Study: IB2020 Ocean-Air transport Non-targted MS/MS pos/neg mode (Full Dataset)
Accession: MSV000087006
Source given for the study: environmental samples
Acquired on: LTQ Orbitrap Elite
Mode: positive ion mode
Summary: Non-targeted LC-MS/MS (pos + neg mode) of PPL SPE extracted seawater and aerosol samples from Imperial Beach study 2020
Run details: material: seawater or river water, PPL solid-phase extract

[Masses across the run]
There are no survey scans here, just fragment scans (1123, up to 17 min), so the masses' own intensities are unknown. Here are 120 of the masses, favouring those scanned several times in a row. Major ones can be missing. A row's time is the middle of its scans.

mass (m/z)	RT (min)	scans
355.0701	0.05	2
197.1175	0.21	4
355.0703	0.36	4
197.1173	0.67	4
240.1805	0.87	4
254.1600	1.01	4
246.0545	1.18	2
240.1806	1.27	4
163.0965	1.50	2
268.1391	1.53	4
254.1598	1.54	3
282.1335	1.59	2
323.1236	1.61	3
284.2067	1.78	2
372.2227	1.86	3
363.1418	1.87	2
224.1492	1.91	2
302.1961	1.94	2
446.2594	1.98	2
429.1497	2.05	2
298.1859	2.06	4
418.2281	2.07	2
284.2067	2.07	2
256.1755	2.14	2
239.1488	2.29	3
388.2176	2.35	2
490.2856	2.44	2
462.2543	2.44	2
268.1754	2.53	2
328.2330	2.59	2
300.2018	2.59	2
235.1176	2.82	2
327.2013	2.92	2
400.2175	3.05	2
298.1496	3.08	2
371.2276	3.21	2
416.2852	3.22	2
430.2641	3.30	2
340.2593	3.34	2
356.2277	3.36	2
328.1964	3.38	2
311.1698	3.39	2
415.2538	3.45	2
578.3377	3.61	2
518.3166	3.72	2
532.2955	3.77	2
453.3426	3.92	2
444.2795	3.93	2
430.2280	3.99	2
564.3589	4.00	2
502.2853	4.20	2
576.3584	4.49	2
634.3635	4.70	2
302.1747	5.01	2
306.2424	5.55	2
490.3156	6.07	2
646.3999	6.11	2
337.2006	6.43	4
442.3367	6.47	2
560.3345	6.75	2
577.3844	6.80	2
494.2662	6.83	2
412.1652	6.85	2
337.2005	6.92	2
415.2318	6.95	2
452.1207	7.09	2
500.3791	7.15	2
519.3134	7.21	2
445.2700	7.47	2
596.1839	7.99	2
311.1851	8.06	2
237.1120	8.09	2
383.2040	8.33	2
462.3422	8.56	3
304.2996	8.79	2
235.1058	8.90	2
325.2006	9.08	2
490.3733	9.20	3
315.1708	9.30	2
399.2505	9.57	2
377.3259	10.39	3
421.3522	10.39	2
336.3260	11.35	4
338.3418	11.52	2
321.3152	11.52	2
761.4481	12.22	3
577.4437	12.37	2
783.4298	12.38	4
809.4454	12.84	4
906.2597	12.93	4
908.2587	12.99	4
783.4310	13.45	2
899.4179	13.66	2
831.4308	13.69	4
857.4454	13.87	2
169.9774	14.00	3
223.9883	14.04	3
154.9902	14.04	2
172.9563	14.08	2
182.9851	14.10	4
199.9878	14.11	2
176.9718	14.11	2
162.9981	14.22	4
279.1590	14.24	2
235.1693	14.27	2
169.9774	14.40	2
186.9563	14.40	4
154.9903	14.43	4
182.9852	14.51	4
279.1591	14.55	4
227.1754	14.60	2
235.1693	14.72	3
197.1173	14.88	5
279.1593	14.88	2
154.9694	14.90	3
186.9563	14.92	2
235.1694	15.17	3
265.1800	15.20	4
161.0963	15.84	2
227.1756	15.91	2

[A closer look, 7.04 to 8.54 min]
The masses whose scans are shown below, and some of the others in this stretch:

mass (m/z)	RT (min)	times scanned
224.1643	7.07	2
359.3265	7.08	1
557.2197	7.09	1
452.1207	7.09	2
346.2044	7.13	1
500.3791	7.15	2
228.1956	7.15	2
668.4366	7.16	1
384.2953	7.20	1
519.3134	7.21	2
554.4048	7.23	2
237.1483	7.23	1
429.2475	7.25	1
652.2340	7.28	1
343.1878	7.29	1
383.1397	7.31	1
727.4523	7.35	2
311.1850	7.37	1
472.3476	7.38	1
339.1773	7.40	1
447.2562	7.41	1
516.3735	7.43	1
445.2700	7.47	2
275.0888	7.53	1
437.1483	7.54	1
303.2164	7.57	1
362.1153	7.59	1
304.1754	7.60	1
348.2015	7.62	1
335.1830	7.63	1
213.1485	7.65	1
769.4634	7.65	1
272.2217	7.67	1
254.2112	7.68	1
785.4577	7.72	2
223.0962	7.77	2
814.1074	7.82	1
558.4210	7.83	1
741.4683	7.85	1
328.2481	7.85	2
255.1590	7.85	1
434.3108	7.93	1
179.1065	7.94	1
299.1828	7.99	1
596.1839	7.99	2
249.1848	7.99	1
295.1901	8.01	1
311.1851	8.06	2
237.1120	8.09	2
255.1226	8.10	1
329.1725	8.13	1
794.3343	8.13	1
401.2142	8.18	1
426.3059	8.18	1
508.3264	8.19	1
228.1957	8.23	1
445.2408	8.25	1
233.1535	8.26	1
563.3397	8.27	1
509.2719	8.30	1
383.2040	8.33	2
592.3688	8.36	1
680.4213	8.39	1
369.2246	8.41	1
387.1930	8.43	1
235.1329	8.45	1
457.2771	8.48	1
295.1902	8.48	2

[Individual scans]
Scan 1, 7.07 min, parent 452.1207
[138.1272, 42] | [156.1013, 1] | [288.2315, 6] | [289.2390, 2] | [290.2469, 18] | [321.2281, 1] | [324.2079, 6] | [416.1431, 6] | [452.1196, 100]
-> Neutral losses: HCl to 416.1431. Low-mass fragments fit 138.1272 C9H16N+.

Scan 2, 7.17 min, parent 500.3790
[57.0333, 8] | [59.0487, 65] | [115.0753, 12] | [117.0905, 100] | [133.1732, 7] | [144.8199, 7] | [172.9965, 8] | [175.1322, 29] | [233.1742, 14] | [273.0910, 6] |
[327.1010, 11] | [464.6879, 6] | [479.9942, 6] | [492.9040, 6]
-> [M+NH4]+ of C24H50O9; best candidate, uncertain: PPG (8), CC(O)COC(C)COC(C)COC(C)COC(C)COC(C)COC(C)COC(C)CO. Likely class: Organooxygen compounds.
Possible structures for C24H50O9 [M+NH4]+ (probability):
PPG (8), CC(O)COC(C)COC(C)COC(C)COC(C)COC(C)COC(C)COC(C)CO 69%
CC(O)COC(C)COC(C)COC(C)COCC(C)OCC(C)OCC(C)OCC(C)O 6%
other 25%

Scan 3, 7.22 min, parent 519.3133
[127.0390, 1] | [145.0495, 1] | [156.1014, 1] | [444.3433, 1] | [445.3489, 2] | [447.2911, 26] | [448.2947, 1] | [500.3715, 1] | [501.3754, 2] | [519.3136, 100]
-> [M+Na]+ of C24H48O10; best candidate, uncertain: CCCCCCCOCCOCCOCCOCCOCCOCCOCCOCCC(=O)O.
Possible structures for C24H48O10 [M+Na]+ (probability):
CCCCCCCOCCOCCOCCOCCOCCOCCOCCOCCC(=O)O 67%
CC(O)COC(C)COC(C)COC(C)COC(C)COC(C)COC(C)COCCC(=O)O 5%
other 28%

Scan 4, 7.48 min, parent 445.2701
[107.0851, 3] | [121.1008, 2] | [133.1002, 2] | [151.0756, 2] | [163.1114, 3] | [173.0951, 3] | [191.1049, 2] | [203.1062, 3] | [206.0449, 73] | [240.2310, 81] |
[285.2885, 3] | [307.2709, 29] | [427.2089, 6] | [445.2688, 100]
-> [M+Na]+ of C20H42N2O5S; a weak lead is CCCCCCCCCCCC(=O)NCCC[N+](C)(C)CC(O)CS(=O)(=O)[O-] or something close to it.
Possible structures for C20H42N2O5S [M+Na]+ (probability):
CCCCCCCCCCCC(=O)NCCC[N+](C)(C)CC(O)CS(=O)(=O)[O-] 41%
other 59%

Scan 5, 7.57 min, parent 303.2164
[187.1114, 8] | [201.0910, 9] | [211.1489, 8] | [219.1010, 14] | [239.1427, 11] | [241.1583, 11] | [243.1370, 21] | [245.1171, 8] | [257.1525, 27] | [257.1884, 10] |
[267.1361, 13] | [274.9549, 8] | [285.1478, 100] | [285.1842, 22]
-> Best ion formula, uncertain: C16H31O5+. The call may need more than this one scan.

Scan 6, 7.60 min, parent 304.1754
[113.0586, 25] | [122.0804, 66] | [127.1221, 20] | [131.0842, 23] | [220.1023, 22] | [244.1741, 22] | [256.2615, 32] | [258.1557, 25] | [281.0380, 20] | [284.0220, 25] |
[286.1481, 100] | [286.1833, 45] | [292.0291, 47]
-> Best ion formula, uncertain: C14H26NO6+. This scan alone may not settle the call.

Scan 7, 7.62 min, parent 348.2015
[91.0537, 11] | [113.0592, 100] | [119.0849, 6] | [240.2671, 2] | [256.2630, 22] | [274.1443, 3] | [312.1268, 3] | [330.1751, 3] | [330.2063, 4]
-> Best ion formula, uncertain: C16H30NO7+. This scan alone may not settle the call.

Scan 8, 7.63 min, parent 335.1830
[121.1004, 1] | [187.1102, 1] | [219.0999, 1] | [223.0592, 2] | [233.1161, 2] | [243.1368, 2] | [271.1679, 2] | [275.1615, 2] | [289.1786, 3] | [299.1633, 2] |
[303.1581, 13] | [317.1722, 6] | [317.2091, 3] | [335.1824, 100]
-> Best ion formula, uncertain: C17H28NaO5+. This scan alone may not settle the call.

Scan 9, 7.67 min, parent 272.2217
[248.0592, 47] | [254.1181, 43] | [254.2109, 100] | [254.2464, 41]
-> Composition C15H30NO3+; not identified further.

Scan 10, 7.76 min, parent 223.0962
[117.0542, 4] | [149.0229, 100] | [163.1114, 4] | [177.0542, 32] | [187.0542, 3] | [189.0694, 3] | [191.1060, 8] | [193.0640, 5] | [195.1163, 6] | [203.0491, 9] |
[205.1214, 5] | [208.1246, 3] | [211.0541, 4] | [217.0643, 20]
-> [M+H]+ of C12H14O4; best candidate, uncertain: Diethyl phthalate, CCOC(=O)c1ccccc1C(=O)OCC.
Possible structures for C12H14O4 [M+H]+ (probability):
Diethyl phthalate, CCOC(=O)c1ccccc1C(=O)OCC 64%
other 36%

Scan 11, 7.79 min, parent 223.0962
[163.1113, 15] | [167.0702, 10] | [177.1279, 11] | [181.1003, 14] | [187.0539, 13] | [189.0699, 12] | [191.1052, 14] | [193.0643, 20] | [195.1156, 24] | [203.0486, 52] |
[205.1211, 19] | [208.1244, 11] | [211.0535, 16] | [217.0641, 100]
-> Composition C12H15O4+; not identified further. This scan alone may not settle the call.

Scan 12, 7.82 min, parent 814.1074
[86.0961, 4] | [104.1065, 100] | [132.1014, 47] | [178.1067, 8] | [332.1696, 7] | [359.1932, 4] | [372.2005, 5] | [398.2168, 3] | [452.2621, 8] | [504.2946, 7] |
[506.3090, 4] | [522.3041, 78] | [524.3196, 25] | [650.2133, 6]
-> Low-mass fragments fit 132.1014 C6H14NO2+, 104.1065 C5H14NO+.

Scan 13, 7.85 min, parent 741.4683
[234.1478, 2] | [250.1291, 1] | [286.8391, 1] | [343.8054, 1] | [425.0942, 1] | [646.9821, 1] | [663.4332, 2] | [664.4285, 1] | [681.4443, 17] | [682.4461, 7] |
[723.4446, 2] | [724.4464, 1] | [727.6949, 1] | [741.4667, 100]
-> Best ion formula, uncertain: C45H66NaO7+. This scan alone may not settle the call.

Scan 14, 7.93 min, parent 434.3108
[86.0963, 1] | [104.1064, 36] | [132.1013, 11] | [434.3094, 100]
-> [M+H]+ of C22H43NO7; probably CCCCCCCCCCCC(=O)OCC(O)COC(OCC[N+](C)(C)C)C(=O)[O-] or a near isomer.

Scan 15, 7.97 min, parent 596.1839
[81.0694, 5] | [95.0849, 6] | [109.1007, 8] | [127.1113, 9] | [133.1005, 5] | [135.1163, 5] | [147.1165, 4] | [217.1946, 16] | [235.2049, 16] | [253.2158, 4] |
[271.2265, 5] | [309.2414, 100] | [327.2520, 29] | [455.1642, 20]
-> Neutral losses: C2H8NO4P to 455.1642. Low-mass fragments fit 127.1113 C8H15O+, 109.1007 C8H13+, 95.0849 C7H11+.

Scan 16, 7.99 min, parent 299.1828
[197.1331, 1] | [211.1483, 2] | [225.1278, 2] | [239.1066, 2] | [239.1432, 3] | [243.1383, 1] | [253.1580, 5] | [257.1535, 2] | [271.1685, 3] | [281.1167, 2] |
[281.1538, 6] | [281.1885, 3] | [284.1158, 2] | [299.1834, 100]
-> Likely calcium adduct ion: CaC14H31N2S+.

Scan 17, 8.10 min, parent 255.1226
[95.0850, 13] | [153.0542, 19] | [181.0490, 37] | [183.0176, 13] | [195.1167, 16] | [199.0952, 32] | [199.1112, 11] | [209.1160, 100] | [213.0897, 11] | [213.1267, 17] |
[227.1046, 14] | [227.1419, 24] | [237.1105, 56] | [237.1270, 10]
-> Likely formula C13H18O5 ([M+H]+, ion C13H19O5+).

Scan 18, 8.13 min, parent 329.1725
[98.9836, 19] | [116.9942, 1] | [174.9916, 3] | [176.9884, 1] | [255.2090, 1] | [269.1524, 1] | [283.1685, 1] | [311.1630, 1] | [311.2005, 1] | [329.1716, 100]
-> Candidate ion formulas, none certain: C13H30O7P+, score 0.53. If right, neutral C13H29O7P, [M+H]+.

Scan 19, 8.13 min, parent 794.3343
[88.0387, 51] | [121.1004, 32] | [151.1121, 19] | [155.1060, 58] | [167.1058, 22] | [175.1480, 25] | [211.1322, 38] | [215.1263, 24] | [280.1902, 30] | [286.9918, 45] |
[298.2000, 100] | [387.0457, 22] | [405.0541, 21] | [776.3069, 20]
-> Low-mass fragments fit 155.1060 C9H15O2+, 121.1004 C9H13+, 88.0387 C3H6NO2+.

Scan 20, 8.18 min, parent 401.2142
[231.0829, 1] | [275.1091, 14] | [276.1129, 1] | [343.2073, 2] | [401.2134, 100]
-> Likely formula C18H34O8 ([M+Na]+, ion C18H34NaO8+).
Possible structures for C18H34O8 [M+Na]+ (probability):
CCCCCCCC(=O)OCCOCCOCCOCCOCC(=O)O 48%
CCCCC(CC)C(=O)OCCOCCOCCOCCOCC(=O)O 25%
other 27%

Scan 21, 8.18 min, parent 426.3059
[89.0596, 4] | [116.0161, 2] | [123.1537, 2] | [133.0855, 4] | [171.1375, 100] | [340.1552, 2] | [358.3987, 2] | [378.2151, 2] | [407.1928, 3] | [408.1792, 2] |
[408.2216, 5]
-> Candidate ion formulas, none certain: C20H44NO8+, score 0.42. Low-mass fragments fit 171.1375 C10H19O2+.

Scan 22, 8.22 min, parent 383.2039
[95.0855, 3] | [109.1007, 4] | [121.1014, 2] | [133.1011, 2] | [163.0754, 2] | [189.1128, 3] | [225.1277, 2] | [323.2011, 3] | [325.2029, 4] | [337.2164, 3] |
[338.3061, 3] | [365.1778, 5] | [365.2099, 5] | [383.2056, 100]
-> Low-mass fragments fit 133.1011 C10H13+, 109.1007 C8H13+, 95.0855 C7H11+.

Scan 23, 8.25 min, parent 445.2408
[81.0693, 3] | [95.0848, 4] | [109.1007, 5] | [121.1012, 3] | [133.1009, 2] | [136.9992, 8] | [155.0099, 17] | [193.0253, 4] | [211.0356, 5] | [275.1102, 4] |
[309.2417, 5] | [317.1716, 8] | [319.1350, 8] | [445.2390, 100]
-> Best ion formula, uncertain: C20H38NaO9+.

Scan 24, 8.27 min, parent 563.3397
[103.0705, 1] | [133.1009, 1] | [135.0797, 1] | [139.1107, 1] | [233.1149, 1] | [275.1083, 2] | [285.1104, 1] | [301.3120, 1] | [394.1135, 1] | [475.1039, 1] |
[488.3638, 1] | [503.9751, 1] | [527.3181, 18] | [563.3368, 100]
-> Likely formula C26H52O11 ([M+Na]+, ion C26H52NaO11+). This ion alone may not settle the call.

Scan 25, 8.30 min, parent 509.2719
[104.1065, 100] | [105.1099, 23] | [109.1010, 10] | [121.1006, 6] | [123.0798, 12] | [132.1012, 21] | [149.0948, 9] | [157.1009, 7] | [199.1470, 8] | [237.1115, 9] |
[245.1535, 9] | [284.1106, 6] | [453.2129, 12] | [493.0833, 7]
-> Low-mass fragments fit 157.1009 C12H13+, 132.1012 C6H14NO2+, 123.0798 C8H11O+, 109.1010 C8H13+, 104.1065 C5H14NO+.

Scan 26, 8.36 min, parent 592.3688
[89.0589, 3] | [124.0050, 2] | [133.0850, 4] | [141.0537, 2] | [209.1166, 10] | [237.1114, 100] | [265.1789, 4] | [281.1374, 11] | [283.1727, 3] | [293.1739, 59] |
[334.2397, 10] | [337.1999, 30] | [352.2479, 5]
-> Best ion formula, uncertain: C29H54NO11+.

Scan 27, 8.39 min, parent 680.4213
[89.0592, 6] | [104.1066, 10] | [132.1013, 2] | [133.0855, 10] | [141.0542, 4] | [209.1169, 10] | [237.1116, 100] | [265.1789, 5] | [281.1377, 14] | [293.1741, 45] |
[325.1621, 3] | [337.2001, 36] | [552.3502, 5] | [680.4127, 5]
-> Candidate ion formulas, none certain: C33H62NO13+, score 0.76. Low-mass fragments fit 133.0855 C6H13O3+, 104.1066 C5H14NO+, 89.0592 C4H9O2+.

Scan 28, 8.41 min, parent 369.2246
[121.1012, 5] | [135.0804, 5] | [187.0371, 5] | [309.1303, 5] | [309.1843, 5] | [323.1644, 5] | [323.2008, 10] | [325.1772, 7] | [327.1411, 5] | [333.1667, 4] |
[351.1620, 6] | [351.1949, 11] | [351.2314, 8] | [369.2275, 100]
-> Low-mass fragments fit 135.0804 C9H11O+, 121.1012 C9H13+.

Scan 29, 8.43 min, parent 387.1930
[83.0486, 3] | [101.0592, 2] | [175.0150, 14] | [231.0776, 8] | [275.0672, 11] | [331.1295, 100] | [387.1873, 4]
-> Best ion formula, uncertain: C21H27N2O5+. This scan alone may not settle the call.

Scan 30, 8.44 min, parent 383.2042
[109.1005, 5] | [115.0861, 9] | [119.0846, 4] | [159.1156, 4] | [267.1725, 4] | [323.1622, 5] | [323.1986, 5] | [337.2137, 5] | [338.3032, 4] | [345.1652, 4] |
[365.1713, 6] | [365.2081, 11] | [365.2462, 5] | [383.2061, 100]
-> Low-mass fragments fit 119.0846 C9H11+, 115.0861 C5H11N2O+, 109.1005 C8H13+.

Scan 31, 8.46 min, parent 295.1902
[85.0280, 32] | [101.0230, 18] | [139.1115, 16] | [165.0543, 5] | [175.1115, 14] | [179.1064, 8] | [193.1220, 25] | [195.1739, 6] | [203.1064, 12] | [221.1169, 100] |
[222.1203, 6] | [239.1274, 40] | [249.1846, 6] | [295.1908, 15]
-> Likely formula C17H26O4 ([M+H]+, ion C17H27O4+).

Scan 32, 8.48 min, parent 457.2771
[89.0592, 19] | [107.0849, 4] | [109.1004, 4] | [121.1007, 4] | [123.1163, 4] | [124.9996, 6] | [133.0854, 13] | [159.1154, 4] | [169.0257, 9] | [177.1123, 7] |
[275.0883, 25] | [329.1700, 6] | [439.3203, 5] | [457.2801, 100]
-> Low-mass fragments fit 133.0854 C6H13O3+, 123.1163 C9H15+, 121.1007 C9H13+, 109.1004 C8H13+, 89.0592 C4H9O2+.

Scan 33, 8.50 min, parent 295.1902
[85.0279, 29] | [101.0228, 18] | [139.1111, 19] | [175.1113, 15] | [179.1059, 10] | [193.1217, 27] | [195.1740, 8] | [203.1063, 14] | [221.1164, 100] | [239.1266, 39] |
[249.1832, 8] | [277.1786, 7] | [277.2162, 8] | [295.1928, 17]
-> Likely formula C17H26O4 ([M+H]+, ion C17H27O4+).

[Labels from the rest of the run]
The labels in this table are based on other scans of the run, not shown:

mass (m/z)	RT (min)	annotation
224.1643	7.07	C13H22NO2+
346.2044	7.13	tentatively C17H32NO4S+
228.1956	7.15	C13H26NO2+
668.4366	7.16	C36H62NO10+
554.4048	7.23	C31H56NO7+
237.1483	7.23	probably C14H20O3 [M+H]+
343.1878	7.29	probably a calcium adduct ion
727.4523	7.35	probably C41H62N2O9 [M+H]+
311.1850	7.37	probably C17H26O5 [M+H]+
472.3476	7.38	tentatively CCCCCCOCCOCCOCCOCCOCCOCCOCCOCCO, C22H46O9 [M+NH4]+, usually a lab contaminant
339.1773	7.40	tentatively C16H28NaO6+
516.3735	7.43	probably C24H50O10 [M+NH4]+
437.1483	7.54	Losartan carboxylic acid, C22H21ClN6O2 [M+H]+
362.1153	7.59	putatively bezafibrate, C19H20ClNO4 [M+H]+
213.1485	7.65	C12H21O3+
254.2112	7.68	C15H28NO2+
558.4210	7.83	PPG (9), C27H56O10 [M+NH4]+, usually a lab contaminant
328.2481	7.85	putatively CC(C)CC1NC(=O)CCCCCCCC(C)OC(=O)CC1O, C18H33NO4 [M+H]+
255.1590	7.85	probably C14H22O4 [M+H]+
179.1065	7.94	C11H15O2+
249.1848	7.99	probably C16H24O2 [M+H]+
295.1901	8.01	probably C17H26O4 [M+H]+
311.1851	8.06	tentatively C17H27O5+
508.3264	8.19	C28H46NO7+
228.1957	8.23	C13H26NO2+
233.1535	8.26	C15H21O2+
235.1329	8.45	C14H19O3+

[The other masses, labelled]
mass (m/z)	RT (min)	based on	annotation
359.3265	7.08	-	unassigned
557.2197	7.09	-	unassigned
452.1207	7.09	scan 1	unassigned
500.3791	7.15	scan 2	tentatively PPG (8), C24H50O9 [M+NH4]+, usually a lab contaminant
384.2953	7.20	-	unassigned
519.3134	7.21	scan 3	tentatively CCCCCCCOCCOCCOCCOCCOCCOCCOCCOCCC(=O)O, C24H48O10 [M+Na]+, usually a lab contaminant
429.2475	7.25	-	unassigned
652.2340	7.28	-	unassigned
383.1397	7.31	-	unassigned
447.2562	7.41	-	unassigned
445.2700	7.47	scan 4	tentatively CCCCCCCCCCCC(=O)NCCC[N+](C)(C)CC(O)CS(=O)(=O)[O-] or an isomer, C20H42N2O5S [M+Na]+, usually a lab contaminant
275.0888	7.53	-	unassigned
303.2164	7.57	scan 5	tentatively C16H31O5+
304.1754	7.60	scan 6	tentatively C14H26NO6+
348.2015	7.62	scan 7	tentatively C16H30NO7+
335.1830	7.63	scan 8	tentatively C17H28NaO5+
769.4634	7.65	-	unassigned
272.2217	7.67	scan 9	probably C15H30NO3+
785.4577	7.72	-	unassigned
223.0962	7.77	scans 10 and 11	tentatively Diethyl phthalate, C12H14O4 [M+H]+, usually a lab contaminant
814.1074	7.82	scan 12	unassigned
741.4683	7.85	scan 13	tentatively C45H66NaO7+
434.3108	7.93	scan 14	likely CCCCCCCCCCCC(=O)OCC(O)COC(OCC[N+](C)(C)C)C(=O)[O-] or an isomer, C22H43NO7 [M+H]+
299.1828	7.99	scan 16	probably a calcium adduct ion
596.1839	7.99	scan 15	unassigned
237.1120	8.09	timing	probably [M+H-H2O]+ of the molecule that gives 255.1226 (C13H18O5)
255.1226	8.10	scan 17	probably C13H18O5 [M+H]+
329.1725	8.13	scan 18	unassigned
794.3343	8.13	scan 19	unassigned
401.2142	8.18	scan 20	probably C18H34O8 [M+Na]+
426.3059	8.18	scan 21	unassigned
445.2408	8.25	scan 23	tentatively C20H38NaO9+
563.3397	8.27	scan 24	probably C26H52O11 [M+Na]+
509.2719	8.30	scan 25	unassigned
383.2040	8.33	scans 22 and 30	unassigned
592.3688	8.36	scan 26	tentatively C29H54NO11+
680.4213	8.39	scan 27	unassigned
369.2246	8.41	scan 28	unassigned
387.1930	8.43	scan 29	tentatively C21H27N2O5+
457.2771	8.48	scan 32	unassigned
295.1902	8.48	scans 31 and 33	probably C17H26O4 [M+H]+

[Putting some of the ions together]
- At 8.10 min, 2 masses probably come from one molecule, C13H18O5: 255.1226 [M+H]+ and 237.1120 [M+H-H2O]+.